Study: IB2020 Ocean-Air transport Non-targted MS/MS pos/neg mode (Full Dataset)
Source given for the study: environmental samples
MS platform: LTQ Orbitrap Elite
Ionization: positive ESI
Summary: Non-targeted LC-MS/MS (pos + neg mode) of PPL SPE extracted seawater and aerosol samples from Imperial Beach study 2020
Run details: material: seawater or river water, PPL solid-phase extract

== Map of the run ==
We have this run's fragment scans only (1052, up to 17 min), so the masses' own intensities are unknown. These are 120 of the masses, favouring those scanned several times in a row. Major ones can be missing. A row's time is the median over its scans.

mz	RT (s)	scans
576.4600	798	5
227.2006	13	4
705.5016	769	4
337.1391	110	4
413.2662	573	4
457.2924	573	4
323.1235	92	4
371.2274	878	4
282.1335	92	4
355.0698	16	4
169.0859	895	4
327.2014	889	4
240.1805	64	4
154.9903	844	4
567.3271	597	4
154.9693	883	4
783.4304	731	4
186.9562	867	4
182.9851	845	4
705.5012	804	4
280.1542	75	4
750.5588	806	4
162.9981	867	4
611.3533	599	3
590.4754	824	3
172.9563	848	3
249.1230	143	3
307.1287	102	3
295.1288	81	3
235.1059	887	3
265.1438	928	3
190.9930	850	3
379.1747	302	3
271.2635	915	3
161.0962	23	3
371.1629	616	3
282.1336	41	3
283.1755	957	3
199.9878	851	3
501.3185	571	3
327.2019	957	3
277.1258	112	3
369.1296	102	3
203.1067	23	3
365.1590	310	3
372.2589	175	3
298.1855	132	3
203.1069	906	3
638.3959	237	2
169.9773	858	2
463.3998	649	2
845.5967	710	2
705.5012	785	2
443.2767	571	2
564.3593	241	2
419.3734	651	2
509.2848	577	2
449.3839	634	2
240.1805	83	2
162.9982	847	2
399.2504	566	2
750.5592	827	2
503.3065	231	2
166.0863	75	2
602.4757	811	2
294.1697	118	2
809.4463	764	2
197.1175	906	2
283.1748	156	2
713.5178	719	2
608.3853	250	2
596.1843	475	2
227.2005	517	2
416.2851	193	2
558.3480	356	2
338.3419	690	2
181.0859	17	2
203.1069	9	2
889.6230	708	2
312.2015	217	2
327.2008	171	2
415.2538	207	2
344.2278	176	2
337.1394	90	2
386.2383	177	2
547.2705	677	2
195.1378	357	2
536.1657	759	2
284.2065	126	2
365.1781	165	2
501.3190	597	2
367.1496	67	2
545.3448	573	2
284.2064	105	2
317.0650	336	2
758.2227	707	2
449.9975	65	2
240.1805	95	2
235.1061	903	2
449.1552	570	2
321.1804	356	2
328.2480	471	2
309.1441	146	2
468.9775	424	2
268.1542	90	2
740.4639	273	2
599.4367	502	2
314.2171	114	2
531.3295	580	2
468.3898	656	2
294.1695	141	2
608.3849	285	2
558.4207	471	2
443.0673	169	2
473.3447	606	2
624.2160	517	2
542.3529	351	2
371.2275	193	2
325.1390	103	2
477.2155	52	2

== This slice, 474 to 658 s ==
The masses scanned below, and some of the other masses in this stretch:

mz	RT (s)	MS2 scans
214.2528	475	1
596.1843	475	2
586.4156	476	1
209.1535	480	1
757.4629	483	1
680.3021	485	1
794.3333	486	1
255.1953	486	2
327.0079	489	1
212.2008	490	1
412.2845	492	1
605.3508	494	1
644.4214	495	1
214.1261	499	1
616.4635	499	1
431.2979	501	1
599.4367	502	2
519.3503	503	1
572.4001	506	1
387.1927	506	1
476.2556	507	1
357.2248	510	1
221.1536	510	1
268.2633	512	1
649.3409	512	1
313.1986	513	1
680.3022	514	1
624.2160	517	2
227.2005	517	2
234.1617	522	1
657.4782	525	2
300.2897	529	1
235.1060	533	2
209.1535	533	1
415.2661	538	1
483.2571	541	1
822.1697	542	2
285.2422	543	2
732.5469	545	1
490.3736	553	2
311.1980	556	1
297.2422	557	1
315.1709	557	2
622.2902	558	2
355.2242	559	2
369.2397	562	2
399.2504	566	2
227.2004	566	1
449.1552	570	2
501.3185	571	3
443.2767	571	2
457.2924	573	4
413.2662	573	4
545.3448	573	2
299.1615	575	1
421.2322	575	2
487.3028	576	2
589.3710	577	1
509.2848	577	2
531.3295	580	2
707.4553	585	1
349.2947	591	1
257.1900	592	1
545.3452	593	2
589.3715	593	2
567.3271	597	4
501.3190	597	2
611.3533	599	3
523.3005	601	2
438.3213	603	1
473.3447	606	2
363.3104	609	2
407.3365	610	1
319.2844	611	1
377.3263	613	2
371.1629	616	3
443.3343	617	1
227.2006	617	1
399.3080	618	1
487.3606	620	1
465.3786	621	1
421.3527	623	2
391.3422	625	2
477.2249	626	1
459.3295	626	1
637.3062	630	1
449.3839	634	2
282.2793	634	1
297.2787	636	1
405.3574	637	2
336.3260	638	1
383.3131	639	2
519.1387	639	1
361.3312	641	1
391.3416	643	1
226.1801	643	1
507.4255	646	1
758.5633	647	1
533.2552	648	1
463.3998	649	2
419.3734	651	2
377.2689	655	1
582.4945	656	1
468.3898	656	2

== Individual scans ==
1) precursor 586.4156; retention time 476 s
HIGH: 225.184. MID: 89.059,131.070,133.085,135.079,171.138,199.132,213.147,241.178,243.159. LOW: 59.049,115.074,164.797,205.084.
Ion C28H60NO11+, likely [M+NH4]+ of C28H56O11; structure open. Confidence 0.92. Likely class: Fatty Acyls. A better scan would help confirm this.
Assigned peaks: 243.159 = C13H23O4+; 241.178 = C14H25O3+; 225.184 = C14H25O2+; 213.147 = C12H21O3+; 199.132 = C11H19O3+; 171.138 = C10H19O2+; 135.079 = C9H11O+; 133.085 = C6H13O3+; 131.070 = C6H11O3+; 115.074 = C6H11O2+; 89.059 = C4H9O2+; 59.049 = C3H7O+

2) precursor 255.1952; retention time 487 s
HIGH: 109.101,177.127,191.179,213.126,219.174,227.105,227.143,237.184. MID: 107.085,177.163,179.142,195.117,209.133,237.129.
The ion is C15H27O3+. Confidence 1.00.
Assigned peaks: 237.184 = C15H25O2+ (loss of H2O); 219.174 = C15H23O+ (loss of 2 H2O); 191.179 = C14H23+ (loss of CH2O2 + H2O); 179.142 = C12H19O+ (loss of C3H8O2); 177.163 = C13H21+ (loss of C2H6O3); 177.127 = C12H17O+; 109.101 = C8H13+; 107.085 = C8H11+

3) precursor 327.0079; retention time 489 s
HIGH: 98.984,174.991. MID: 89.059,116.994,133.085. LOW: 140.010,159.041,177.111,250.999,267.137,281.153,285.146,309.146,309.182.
The ion is C9H19Cl3O4P+. Confidence 0.98. Likely class: Organic phosphoric acids and derivatives.
Chance of each structure for C9H18Cl3O4P [M+H]+: Tris(1-chloro-2-propyl)phosphate, CC(CCl)OP(=O)(OC(C)CCl)OC(C)CCl (28%); bis(1-chloropropan-2-yl) 2-chloropropyl phosphate, CC(Cl)COP(=O)(OC(C)CCl)OC(C)CCl (5%); Tris(2-chloropropyl) phosphate, CC(Cl)COP(=O)(OCC(C)Cl)OCC(C)Cl (4%); other (63%)

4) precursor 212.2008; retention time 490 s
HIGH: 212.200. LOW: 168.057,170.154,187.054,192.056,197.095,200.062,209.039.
Best ion formula, uncertain: C13H26NO+. A better scan would help confirm this.

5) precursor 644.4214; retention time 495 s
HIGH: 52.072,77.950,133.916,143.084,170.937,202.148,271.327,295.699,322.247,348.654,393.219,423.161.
The ion is C30H62NO13+. A better scan would help confirm this.

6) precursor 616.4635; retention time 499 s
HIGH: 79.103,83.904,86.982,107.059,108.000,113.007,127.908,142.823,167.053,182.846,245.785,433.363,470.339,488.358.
The ion is C30H66NO11+. A better scan would help confirm this.

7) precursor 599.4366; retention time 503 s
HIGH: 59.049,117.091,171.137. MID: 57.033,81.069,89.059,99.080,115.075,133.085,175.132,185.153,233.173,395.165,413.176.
Ion C30H63O11+, likely [M+H]+ of C30H62O11; structure open. Confidence 0.87. Likely class: Organooxygen compounds.
Chance of each structure for C30H62O11 [M+H]+: PPG (10), CC(O)COC(C)COC(C)COC(C)COC(C)COC(C)COC(C)COC(C)COC(C)COC(C)CO (23%); other (77%)
Assigned peaks: 233.173 = C12H25O4+; 185.153 = C11H21O2+; 175.132 = C9H19O3+; 171.137 = C10H19O2+; 133.085 = C6H13O3+; 117.091 = C6H13O2+; 115.075 = C6H11O2+; 99.080 = C6H11O+; 89.059 = C4H9O2+; 81.069 = C6H9+; 59.049 = C3H7O+; 57.033 = C3H5O+

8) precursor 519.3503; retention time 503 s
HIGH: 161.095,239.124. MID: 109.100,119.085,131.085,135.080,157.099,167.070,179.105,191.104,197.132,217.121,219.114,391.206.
By mass alone: 167.070 C9H11O3+, 131.085 C10H11+, 119.085 C9H11+, 109.100 C8H13+. No formula scored well. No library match.

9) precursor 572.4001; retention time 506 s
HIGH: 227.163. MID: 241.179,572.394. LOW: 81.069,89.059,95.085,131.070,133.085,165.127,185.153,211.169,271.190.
Best ion formula, uncertain: C27H58NO11+. This spectrum alone may not be enough to confirm it. Confidence 0.58.
Assigned peaks: 572.394 = C27H58NO11+ precursor; 271.190 = C15H27O4+; 241.179 = C14H25O3+; 227.163 = C13H23O3+

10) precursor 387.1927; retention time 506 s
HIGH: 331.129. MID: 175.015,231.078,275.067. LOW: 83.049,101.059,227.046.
Best ion formula, uncertain: C21H27N2O5+. A better scan would help confirm this.

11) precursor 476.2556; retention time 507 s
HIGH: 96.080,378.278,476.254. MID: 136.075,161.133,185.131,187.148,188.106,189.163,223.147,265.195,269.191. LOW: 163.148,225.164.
Precursor loses H3PO4 to 378.278. By mass alone: 96.080 C6H10N+. No formula scored well. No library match.

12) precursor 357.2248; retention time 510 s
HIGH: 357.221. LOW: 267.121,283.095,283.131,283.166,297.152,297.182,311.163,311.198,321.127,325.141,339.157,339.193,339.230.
No formula scored well. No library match.

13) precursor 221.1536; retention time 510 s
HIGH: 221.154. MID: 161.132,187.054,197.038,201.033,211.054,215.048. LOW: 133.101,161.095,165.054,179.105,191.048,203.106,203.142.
Ion C14H21O2+, likely [M+H]+ of C14H20O2; structure open.

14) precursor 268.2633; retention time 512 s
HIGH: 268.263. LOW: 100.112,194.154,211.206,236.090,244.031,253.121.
The ion is C17H34NO+. A better scan would help confirm this.

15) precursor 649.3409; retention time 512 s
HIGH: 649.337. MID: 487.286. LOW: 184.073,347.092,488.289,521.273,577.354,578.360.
Ion C29H54NaO14+, likely [M+Na]+ of C29H54O14; structure open. Confidence 0.98. Likely class: Glycerolipids.
Assigned peaks: 649.337 = C29H54NaO14+ precursor; 521.273 = C28H41O9+; 487.286 = C23H44NaO9+; 347.092 = C12H20NaO10+

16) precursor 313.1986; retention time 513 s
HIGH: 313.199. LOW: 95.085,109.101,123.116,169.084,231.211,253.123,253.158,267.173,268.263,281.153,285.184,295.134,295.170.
By mass alone: 123.116 C9H15+, 109.101 C8H13+, 95.085 C7H11+. No formula scored well. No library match.

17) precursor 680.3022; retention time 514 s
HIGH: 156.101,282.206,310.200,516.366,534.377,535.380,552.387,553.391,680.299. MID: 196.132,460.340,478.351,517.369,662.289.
Precursor loses H2O to 662.289. By mass alone: 156.101 C8H14NO2+. No formula scored well. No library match.

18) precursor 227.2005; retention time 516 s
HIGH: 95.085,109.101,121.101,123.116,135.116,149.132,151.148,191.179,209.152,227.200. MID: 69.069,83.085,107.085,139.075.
The ion is C14H27O2+. Confidence 1.00.
Assigned peaks: 227.200 = C14H27O2+ precursor; 191.179 = C14H23+ (loss of 2 H2O); 151.148 = C11H19+ (loss of C3H8O2); 149.132 = C11H17+; 123.116 = C9H15+; 121.101 = C9H13+; 109.101 = C8H13+; 107.085 = C8H11+; 95.085 = C7H11+; 83.085 = C6H11+; 69.069 = C5H9+

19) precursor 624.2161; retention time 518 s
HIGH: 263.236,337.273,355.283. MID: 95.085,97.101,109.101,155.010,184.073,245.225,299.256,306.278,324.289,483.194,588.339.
By mass alone: 109.101 C8H13+, 97.101 C7H13+, 95.085 C7H11+. No formula scored well. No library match.

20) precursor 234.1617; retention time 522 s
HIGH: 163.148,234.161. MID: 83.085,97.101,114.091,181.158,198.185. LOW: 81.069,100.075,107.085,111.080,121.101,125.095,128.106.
Best ion formula, uncertain: C12H25ClNO+. Confidence 0.79.
Assigned peaks: 234.161 = C12H25ClNO+ precursor; 198.185 = C12H24NO+ (loss of HCl); 128.106 = C7H14NO+; 125.095 = C8H13O+; 121.101 = C9H13+; 114.091 = C6H12NO+; 111.080 = C7H11O+; 107.085 = C8H11+; 100.075 = C5H10NO+; 97.101 = C7H13+; 83.085 = C6H11+; 81.069 = C6H9+

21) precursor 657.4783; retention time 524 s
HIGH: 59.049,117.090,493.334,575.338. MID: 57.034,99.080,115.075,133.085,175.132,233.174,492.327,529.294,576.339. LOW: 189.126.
Likely PPG (11), CC(O)COC(C)COC(C)COC(C)COC(C)COC(C)COC(C)COC(C)COC(C)COC(C)COC(C)CO (C33H68O12, [M+H]+). Confidence 0.88. Likely class: Organooxygen compounds.
Chance of each structure for C33H68O12 [M+H]+: PPG (11), CC(O)COC(C)COC(C)COC(C)COC(C)COC(C)COC(C)COC(C)COC(C)COC(C)COC(C)CO (88%); other (12%)
Assigned peaks: 233.174 = C12H25O4+; 189.126 = C13H17O+; 175.132 = C9H19O3+; 133.085 = C6H13O3+; 117.090 = C6H13O2+; 115.075 = C6H11O2+; 99.080 = C6H11O+; 59.049 = C3H7O+; 57.034 = C3H5O+

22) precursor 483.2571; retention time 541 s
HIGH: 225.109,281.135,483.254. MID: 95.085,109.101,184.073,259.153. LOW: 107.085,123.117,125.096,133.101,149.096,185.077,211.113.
Ion C23H40NaO9+, likely [M+Na]+ of C23H40O9; structure open. Confidence 0.94.
Assigned peaks: 483.254 = C23H40NaO9+ precursor; 281.135 = C13H22NaO5+; 259.153 = C13H23O5+; 225.109 = C10H18NaO4+; 149.096 = C10H13O+; 133.101 = C10H13+; 125.096 = C8H13O+; 123.117 = C9H15+; 109.101 = C8H13+; 107.085 = C8H11+; 95.085 = C7H11+

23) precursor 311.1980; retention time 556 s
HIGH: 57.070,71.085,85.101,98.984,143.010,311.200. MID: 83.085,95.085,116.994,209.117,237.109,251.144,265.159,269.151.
Ion C14H32O5P+, likely [M+H]+ of C14H31O5P; structure open. Confidence 0.89. Likely class: Organic phosphoric acids and derivatives.
Assigned peaks: 311.200 = C14H32O5P+ precursor; 269.151 = C11H26O5P+ (loss of C3H6); 143.010 = C2H8O5P+; 98.984 = H4O4P+; 95.085 = C7H11+; 85.101 = C6H13+; 83.085 = C6H11+; 71.085 = C5H11+; 57.070 = C4H9+

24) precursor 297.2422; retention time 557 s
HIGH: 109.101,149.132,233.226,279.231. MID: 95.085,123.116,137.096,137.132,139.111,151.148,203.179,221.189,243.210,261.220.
Ion C18H33O3+, likely [M+H]+ of C18H32O3; structure open. Confidence 0.77.
Assigned peaks: 279.231 = C18H31O2+ (loss of H2O); 261.220 = C18H29O+ (loss of 2 H2O); 243.210 = C18H27+ (loss of 3 H2O); 233.226 = C17H29+ (loss of CH2O2 + H2O); 221.189 = C15H25O+ (loss of C3H8O2); 203.179 = C15H23+; 151.148 = C11H19+; 149.132 = C11H17+; 139.111 = C9H15O+; 137.132 = C10H17+; 137.096 = C9H13O+; 123.116 = C9H15+; 109.101 = C8H13+; 95.085 = C7H11+

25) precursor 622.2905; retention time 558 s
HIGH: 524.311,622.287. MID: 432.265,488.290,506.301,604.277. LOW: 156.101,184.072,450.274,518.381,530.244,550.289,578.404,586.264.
Formula C36H42F2NO4P ([M+H]+), rings plus double bonds: 16. No structure assigned.
Assigned peaks: 622.287 = C36H43F2NO4P+ precursor; 604.277 = C36H41F2NO3P+ (loss of H2O); 524.311 = C36H40F2N+ (loss of H3PO4)

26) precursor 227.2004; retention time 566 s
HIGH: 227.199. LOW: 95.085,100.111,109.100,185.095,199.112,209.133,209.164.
Best ion formula, uncertain: C14H27O2+. This ion alone may not settle the call.

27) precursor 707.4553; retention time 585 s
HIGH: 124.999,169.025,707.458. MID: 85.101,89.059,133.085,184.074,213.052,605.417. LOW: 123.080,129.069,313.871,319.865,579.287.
By mass alone: 133.085 C6H13O3+, 129.069 C10H9+, 123.080 C8H11O+, 89.059 C4H9O2+, 85.101 C6H13+. Commonly read as 133.085 (polyethylene glycol unit), 89.059 (polyethylene glycol unit), though other structures fit. No formula scored well. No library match.

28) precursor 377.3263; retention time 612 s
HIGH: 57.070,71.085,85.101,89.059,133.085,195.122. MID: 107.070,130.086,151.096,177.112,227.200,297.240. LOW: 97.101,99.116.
Tentatively 2-[2-[2-(2-tridecoxyethoxy)ethoxy]ethoxy]ethanol, CCCCCCCCCCCCCOCCOCCOCCOCCO or a related isomer (C21H44O5, [M+H]+). Confidence 0.58. Likely class: Organooxygen compounds.
Assigned peaks: 297.240 = C18H33O3+; 195.122 = C8H19O5+; 151.096 = C6H15O4+; 107.070 = C4H11O3+; 85.101 = C6H13+; 71.085 = C5H11+; 57.070 = C4H9+

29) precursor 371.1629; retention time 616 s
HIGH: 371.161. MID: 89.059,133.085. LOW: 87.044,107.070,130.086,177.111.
Candidate ion formulas, none certain: C17H27N2O5S+, score 0.66. The first would be C17H26N2O5S as [M+H]+. If C17H27N2O5S+: peaks explained: 130.086 C6H12NO2+, 107.070 C4H11O3+, 87.044 C4H7O2+. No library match.

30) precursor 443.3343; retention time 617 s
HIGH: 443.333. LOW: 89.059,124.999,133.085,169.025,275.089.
The ion is C23H48NaO6+. This ion alone may not settle the call.

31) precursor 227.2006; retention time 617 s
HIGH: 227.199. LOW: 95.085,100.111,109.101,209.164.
Ion C14H27O2+, likely [M+H]+ of C14H26O2; structure open.

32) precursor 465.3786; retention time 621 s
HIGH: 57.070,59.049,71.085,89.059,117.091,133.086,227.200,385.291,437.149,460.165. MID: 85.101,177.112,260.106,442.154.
Tentatively CCCCCCCCCCCCCOCCOCCOCCOCCOCCOCCO or a related isomer (C25H52O7, [M+H]+). Confidence 0.51. Likely class: Organooxygen compounds.
Chance of each structure for C25H52O7 [M+H]+: CCCCCCCCCCCCCOCCOCCOCCOCCOCCOCCO (20%); CCCCCCCCCCCCOCC(C)OCCOCCOCCOCCOCCO (in silico) (4%); other (76%)
Assigned peaks: 227.200 = C14H27O2+; 117.091 = C6H13O2+; 85.101 = C6H13+; 71.085 = C5H11+; 59.049 = C3H7O+; 57.070 = C4H9+

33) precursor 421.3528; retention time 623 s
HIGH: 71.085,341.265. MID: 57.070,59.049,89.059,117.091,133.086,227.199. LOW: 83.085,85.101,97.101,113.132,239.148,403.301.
Ion C23H49O6+, likely [M+H]+ of C23H48O6; structure open. Confidence 0.98. Likely class: Organooxygen compounds.
Assigned peaks: 227.199 = C14H27O2+; 117.091 = C6H13O2+; 71.085 = C5H11+; 59.049 = C3H7O+; 57.070 = C4H9+

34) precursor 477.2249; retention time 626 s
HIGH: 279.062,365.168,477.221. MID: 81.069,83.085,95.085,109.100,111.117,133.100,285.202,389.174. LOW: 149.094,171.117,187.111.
Ion C27H34NaO6+, likely [M+Na]+ of C27H34O6; structure open. A better scan would help confirm this. Confidence 0.81.
Chance of each structure for C27H34O6 [M+Na]+: CC(C)C(=O)OCC(C)(C)C(OC(=O)c1ccccc1C(=O)OCc1ccccc1)C(C)C (40%); CCCC(=O)OCC(C)(C)C(OC(=O)c1ccccc1C(=O)OCc1ccccc1)C(C)C (5%); CC(C)C(=O)OC(C)(C)CC(C)(C)COC(=O)c1ccccc1C(=O)OCc1ccccc1 (4%); CCC(OC(=O)c1ccccc1C(=O)OCc1ccccc1)C(C)C(C)(C)OC(=O)C(C)C (3%); other (48%)
Assigned peaks: 477.221 = C27H34NaO6+ precursor; 389.174 = C25H25O4+; 279.062 = C15H12NaO4+; 187.111 = C13H15O+; 171.117 = C13H15+; 133.100 = C10H13+; 111.117 = C8H15+; 109.100 = C8H13+; 95.085 = C7H11+; 83.085 = C6H11+; 81.069 = C6H9+

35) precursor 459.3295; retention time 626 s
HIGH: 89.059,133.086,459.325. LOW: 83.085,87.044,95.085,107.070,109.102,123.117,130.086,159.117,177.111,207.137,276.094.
Best ion formula, uncertain: C23H48NaO7+. This ion alone may not settle the call. Confidence 0.88.
Assigned peaks: 459.325 = C23H48NaO7+ precursor; 207.137 = C13H19O2+; 177.111 = C8H17O4+; 159.117 = C12H15+; 133.086 = C6H13O3+; 123.117 = C9H15+; 109.102 = C8H13+; 107.070 = C4H11O3+; 95.085 = C7H11+; 89.059 = C4H9O2+; 87.044 = C4H7O2+; 83.085 = C6H11+

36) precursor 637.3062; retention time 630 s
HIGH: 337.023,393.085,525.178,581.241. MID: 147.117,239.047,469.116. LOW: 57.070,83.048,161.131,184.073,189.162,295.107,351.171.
Tentatively CC(C)(C)c1ccc(OP2(=O)OCC3(CO2)COP(=O)(Oc2ccc(C(C)(C)C)cc2C(C)(C)C)OC3)c(C(C)(C)C)c1 (C33H50O8P2, [M+H]+). Confidence 0.65. Likely class: Organic phosphoric acids and derivatives.
Chance of each structure for C33H50O8P2 [M+H]+: CC(C)(C)c1ccc(OP2(=O)OCC3(CO2)COP(=O)(Oc2ccc(C(C)(C)C)cc2C(C)(C)C)OC3)c(C(C)(C)C)c1 (65%); other (35%)
Assigned peaks: 581.241 = C29H43O8P2+ (loss of C4H8); 525.178 = C25H35O8P2+; 469.116 = C21H27O8P2+; 393.085 = C15H23O8P2+; 337.023 = C11H15O8P2+; 295.107 = C15H20O4P+; 239.047 = C11H12O4P+; 147.117 = C11H15+

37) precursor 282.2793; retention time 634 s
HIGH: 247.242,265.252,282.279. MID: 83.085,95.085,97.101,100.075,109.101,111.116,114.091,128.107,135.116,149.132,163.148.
A weak lead: FA 18:1 amide, C18H35NO, [M+H]+. Confidence 0.51.
Assigned peaks: 282.279 = C18H36NO+ precursor; 265.252 = C18H33O+ (loss of NH3); 247.242 = C18H31+ (loss of H2O + NH3); 149.132 = C11H17+; 135.116 = C10H15+; 128.107 = C7H14NO+; 114.091 = C6H12NO+; 111.116 = C8H15+; 109.101 = C8H13+; 100.075 = C5H10NO+; 97.101 = C7H13+; 95.085 = C7H11+; 83.085 = C6H11+

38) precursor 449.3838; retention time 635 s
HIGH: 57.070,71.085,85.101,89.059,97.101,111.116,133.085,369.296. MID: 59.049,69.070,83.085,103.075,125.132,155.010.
Best ion formula, uncertain: C25H53O6+. Confidence 0.51.
Chance of each structure for C25H52O6 [M+H]+: CCCCCCCCCCCCCOCC(C)OCC(C)OCCOCCOCCO (10%); CCCCCCCCCCCCOCC(C)OCC(C)OCC(C)OCCOCCO (6%); other (84%)
Assigned peaks: 125.132 = C9H17+; 111.116 = C8H15+; 103.075 = C5H11O2+; 97.101 = C7H13+; 85.101 = C6H13+; 83.085 = C6H11+; 71.085 = C5H11+; 69.070 = C5H9+; 59.049 = C3H7O+; 57.070 = C4H9+

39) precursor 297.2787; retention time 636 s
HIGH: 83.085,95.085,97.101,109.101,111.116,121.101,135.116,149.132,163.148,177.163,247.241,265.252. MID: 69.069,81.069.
Ion C19H37O2+, likely [M+H]+ of C19H36O2; structure open. Confidence 0.84. Likely class: Fatty Acyls.
Assigned peaks: 265.252 = C18H33O+ (loss of CH4O); 247.241 = C18H31+; 163.148 = C12H19+; 149.132 = C11H17+; 135.116 = C10H15+; 121.101 = C9H13+; 111.116 = C8H15+; 109.101 = C8H13+; 97.101 = C7H13+; 95.085 = C7H11+; 83.085 = C6H11+; 81.069 = C6H9+; 69.069 = C5H9+

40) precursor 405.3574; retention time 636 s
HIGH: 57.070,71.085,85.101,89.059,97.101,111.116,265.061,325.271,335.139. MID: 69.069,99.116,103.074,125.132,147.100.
Best ion formula, uncertain: C23H49O5+. Confidence 0.56.
Chance of each structure for C23H48O5 [M+H]+: CCCCCCCCCCCCCOCC(C)OCC(C)OCCOCCO (43%); other (57%)
Assigned peaks: 325.271 = C20H37O3+; 125.132 = C9H17+; 111.116 = C8H15+; 103.074 = C5H11O2+; 99.116 = C7H15+; 97.101 = C7H13+; 85.101 = C6H13+; 71.085 = C5H11+; 69.069 = C5H9+; 57.070 = C4H9+

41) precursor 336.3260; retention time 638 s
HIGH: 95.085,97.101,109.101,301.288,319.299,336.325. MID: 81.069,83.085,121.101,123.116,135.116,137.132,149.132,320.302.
A weak lead: FA 22:2 amide, C22H41NO, [M+H]+. Confidence 0.62.
Assigned peaks: 336.325 = C22H42NO+ precursor; 319.299 = C22H39O+ (loss of NH3); 301.288 = C22H37+ (loss of H2O + NH3); 149.132 = C11H17+; 137.132 = C10H17+; 135.116 = C10H15+; 123.116 = C9H15+; 121.101 = C9H13+; 109.101 = C8H13+; 97.101 = C7H13+; 95.085 = C7H11+; 83.085 = C6H11+; 81.069 = C6H9+

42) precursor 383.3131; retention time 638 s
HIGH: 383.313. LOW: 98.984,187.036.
The ion is C21H44NaO4+. This ion alone may not settle the call.

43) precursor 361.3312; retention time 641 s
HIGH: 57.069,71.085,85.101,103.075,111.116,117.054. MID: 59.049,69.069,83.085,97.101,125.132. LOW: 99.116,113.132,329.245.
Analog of MG 18:0; mass difference +2.0157, +H2. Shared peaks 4, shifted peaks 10. Likely C21H44O4, observed as [M+H]+. Treat the relationship as a lead only.
Assigned peaks: 125.132 = C9H17+; 113.132 = C8H17+; 111.116 = C8H15+; 99.116 = C7H15+; 97.101 = C7H13+; 85.101 = C6H13+; 83.085 = C6H11+; 71.085 = C5H11+; 69.069 = C5H9+; 59.049 = C3H7O+; 57.069 = C4H9+

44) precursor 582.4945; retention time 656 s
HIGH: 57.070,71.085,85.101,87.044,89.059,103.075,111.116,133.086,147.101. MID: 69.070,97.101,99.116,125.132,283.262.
Ion C31H68NO8+, likely [M+NH4]+ of C31H64O8; structure open. Confidence 0.97. Likely class: Organooxygen compounds.
Chance of each structure for C31H64O8 [M+NH4]+: CCCCCCCCCCCCCOCC(C)OCC(C)OCC(C)OCC(C)OCCOCCOCCO (11%); CCCCCCCCCCCCCOCCOCC(C)OCC(C)OCC(C)OCC(C)OCCOCCO (in silico) (9%); other (80%)
Assigned peaks: 283.262 = C18H35O2+; 147.101 = C7H15O3+; 125.132 = C9H17+; 111.116 = C8H15+; 103.075 = C5H11O2+; 99.116 = C7H15+; 97.101 = C7H13+; 87.044 = C4H7O2+; 85.101 = C6H13+; 71.085 = C5H11+; 69.070 = C5H9+; 57.070 = C4H9+

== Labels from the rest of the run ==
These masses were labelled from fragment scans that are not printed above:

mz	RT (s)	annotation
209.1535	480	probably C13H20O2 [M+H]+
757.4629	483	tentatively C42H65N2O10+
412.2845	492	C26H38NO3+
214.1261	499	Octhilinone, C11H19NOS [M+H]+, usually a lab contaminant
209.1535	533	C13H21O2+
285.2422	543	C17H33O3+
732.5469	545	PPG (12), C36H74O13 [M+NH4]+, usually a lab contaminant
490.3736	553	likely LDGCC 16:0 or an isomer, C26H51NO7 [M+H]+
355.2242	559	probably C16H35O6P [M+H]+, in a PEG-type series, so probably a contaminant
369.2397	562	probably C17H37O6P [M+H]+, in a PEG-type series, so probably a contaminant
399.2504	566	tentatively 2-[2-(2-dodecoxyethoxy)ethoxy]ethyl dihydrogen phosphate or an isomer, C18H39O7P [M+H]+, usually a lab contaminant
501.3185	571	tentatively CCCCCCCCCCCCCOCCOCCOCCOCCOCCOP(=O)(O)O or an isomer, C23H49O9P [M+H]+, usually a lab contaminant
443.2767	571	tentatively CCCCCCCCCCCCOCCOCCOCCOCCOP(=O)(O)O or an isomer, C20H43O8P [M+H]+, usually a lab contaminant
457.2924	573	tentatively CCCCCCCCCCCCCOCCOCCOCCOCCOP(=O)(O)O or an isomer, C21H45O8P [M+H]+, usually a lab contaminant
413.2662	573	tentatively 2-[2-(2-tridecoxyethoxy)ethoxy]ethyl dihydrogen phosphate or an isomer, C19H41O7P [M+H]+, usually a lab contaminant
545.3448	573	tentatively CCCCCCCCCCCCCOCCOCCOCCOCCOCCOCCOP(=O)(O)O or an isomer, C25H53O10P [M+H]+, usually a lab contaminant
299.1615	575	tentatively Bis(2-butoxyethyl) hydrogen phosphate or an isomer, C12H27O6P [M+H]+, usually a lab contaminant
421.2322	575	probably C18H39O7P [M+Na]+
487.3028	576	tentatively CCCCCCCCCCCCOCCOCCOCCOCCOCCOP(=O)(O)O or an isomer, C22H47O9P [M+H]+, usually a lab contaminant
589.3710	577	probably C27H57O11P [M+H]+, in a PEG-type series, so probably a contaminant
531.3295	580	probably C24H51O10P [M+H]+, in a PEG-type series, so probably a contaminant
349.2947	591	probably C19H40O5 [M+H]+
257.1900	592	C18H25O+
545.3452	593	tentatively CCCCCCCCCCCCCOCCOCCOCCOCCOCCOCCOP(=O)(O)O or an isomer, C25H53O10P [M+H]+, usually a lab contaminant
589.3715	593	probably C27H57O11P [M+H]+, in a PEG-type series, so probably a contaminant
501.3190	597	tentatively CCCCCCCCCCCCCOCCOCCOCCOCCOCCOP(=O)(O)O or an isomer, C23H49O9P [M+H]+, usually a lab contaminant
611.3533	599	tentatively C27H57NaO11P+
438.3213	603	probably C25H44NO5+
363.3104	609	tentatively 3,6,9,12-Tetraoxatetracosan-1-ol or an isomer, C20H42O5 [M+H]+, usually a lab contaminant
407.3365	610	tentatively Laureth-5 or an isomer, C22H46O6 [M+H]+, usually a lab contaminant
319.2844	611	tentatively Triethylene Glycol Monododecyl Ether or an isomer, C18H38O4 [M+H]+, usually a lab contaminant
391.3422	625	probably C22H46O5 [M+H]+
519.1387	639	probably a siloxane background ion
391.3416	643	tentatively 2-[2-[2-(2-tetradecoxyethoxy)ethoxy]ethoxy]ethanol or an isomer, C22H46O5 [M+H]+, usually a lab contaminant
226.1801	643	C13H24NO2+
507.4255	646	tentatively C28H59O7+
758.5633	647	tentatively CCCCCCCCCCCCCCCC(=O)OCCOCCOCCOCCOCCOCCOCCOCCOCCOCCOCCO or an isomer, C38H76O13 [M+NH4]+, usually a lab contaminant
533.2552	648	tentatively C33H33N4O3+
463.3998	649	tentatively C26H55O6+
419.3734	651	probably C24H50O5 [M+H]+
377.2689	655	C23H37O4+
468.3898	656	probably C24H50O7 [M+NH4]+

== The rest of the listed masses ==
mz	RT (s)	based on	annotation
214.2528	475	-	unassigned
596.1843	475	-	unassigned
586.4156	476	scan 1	probably C28H56O11 [M+NH4]+
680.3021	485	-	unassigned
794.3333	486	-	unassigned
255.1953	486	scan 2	C15H27O3+
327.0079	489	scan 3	C9H19Cl3O4P+
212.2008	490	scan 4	tentatively C13H26NO+
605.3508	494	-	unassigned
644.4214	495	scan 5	probably C30H62NO13+
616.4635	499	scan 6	probably C30H66NO11+
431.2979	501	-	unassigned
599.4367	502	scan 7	probably C30H62O11 [M+H]+
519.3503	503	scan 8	unassigned
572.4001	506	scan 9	tentatively C27H58NO11+
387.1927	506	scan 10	tentatively C21H27N2O5+
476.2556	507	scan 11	unassigned
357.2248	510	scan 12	unassigned
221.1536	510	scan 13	probably C14H20O2 [M+H]+
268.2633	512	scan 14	probably C17H34NO+
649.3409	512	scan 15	probably C29H54O14 [M+Na]+
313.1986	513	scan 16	unassigned
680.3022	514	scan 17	unassigned
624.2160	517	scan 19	unassigned
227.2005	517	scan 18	C14H27O2+
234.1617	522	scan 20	tentatively C12H25ClNO+
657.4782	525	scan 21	likely PPG (11), C33H68O12 [M+H]+, usually a lab contaminant
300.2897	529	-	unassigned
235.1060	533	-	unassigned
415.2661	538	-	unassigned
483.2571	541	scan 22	probably C23H40O9 [M+Na]+
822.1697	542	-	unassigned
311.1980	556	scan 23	probably C14H31O5P [M+H]+, in a PEG-type series, so probably a contaminant
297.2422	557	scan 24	probably C18H32O3 [M+H]+
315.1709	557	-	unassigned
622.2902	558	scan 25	probably C36H42F2NO4P [M+H]+
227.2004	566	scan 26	tentatively C14H27O2+
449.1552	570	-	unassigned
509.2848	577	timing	probably [M+Na]+ of the molecule that gives 487.3028 (tentatively CCCCCCCCCCCCOCCOCCOCCOCCOCCOP(=O)(O)O or an isomer), usually a lab contaminant
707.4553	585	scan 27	unassigned
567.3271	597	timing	probably [M+Na]+ of the molecule that gives 545.3452 (tentatively CCCCCCCCCCCCCOCCOCCOCCOCCOCCOCCOP(=O)(O)O or an isomer), usually a lab contaminant
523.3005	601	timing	probably [M+Na]+ of the molecule that gives 501.3190 (tentatively CCCCCCCCCCCCCOCCOCCOCCOCCOCCOP(=O)(O)O or an isomer), usually a lab contaminant
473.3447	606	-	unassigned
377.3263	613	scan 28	tentatively 2-[2-[2-(2-tridecoxyethoxy)ethoxy]ethoxy]ethanol or an isomer, C21H44O5 [M+H]+, usually a lab contaminant
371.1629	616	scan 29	unassigned
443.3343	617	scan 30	probably C23H48NaO6+
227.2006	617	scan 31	probably C14H26O2 [M+H]+
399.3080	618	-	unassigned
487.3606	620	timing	probably [M+Na]+ of the molecule that gives 465.3786 (tentatively CCCCCCCCCCCCCOCCOCCOCCOCCOCCOCCO or an isomer), usually a lab contaminant
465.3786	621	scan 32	tentatively CCCCCCCCCCCCCOCCOCCOCCOCCOCCOCCO or an isomer, C25H52O7 [M+H]+, usually a lab contaminant
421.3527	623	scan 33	probably C23H48O6 [M+H]+
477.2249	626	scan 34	probably C27H34O6 [M+Na]+
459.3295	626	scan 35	tentatively C23H48NaO7+
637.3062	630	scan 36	tentatively CC(C)(C)c1ccc(OP2(=O)OCC3(CO2)COP(=O)(Oc2ccc(C(C)(C)C)cc2C(C)(C)C)OC3)c(C(C)(C)C)c1, C33H50O8P2 [M+H]+, usually a lab contaminant
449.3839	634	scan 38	tentatively C25H53O6+
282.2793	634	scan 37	tentatively FA 18:1 amide, C18H35NO [M+H]+, usually a lab contaminant
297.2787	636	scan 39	probably C19H36O2 [M+H]+
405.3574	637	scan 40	tentatively C23H49O5+
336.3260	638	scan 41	tentatively FA 22:2 amide, C22H41NO [M+H]+, usually a lab contaminant
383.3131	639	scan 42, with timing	probably [M+Na]+ of the molecule that gives 361.3312 (C21H44O4)
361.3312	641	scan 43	probably C21H44O4 [M+H]+
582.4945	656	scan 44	probably C31H64O8 [M+NH4]+

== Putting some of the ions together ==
- At 576 s, 2 masses probably come from one molecule, tentatively CCCCCCCCCCCCOCCOCCOCCOCCOCCOP(=O)(O)O or an isomer (C22H47O9P), usually a lab contaminant: 487.3028 [M+H]+ and 509.2848 [M+Na]+.
- At 593 s, 2 masses probably come from one molecule, tentatively CCCCCCCCCCCCCOCCOCCOCCOCCOCCOCCOP(=O)(O)O or an isomer (C25H53O10P), usually a lab contaminant: 545.3452 [M+H]+ and 567.3271 [M+Na]+.
- At 597 s, 2 masses probably come from one molecule, tentatively CCCCCCCCCCCCCOCCOCCOCCOCCOCCOP(=O)(O)O or an isomer (C23H49O9P), usually a lab contaminant: 501.3190 [M+H]+ and 523.3005 [M+Na]+.
- At 621 s, 2 masses probably come from one molecule, tentatively CCCCCCCCCCCCCOCCOCCOCCOCCOCCOCCO or an isomer (C25H52O7), usually a lab contaminant: 465.3786 [M+H]+ and 487.3606 [M+Na]+.
- At 641 s, 2 masses probably come from one molecule, C21H44O4: 361.3312 [M+H]+ and 383.3131 [M+Na]+.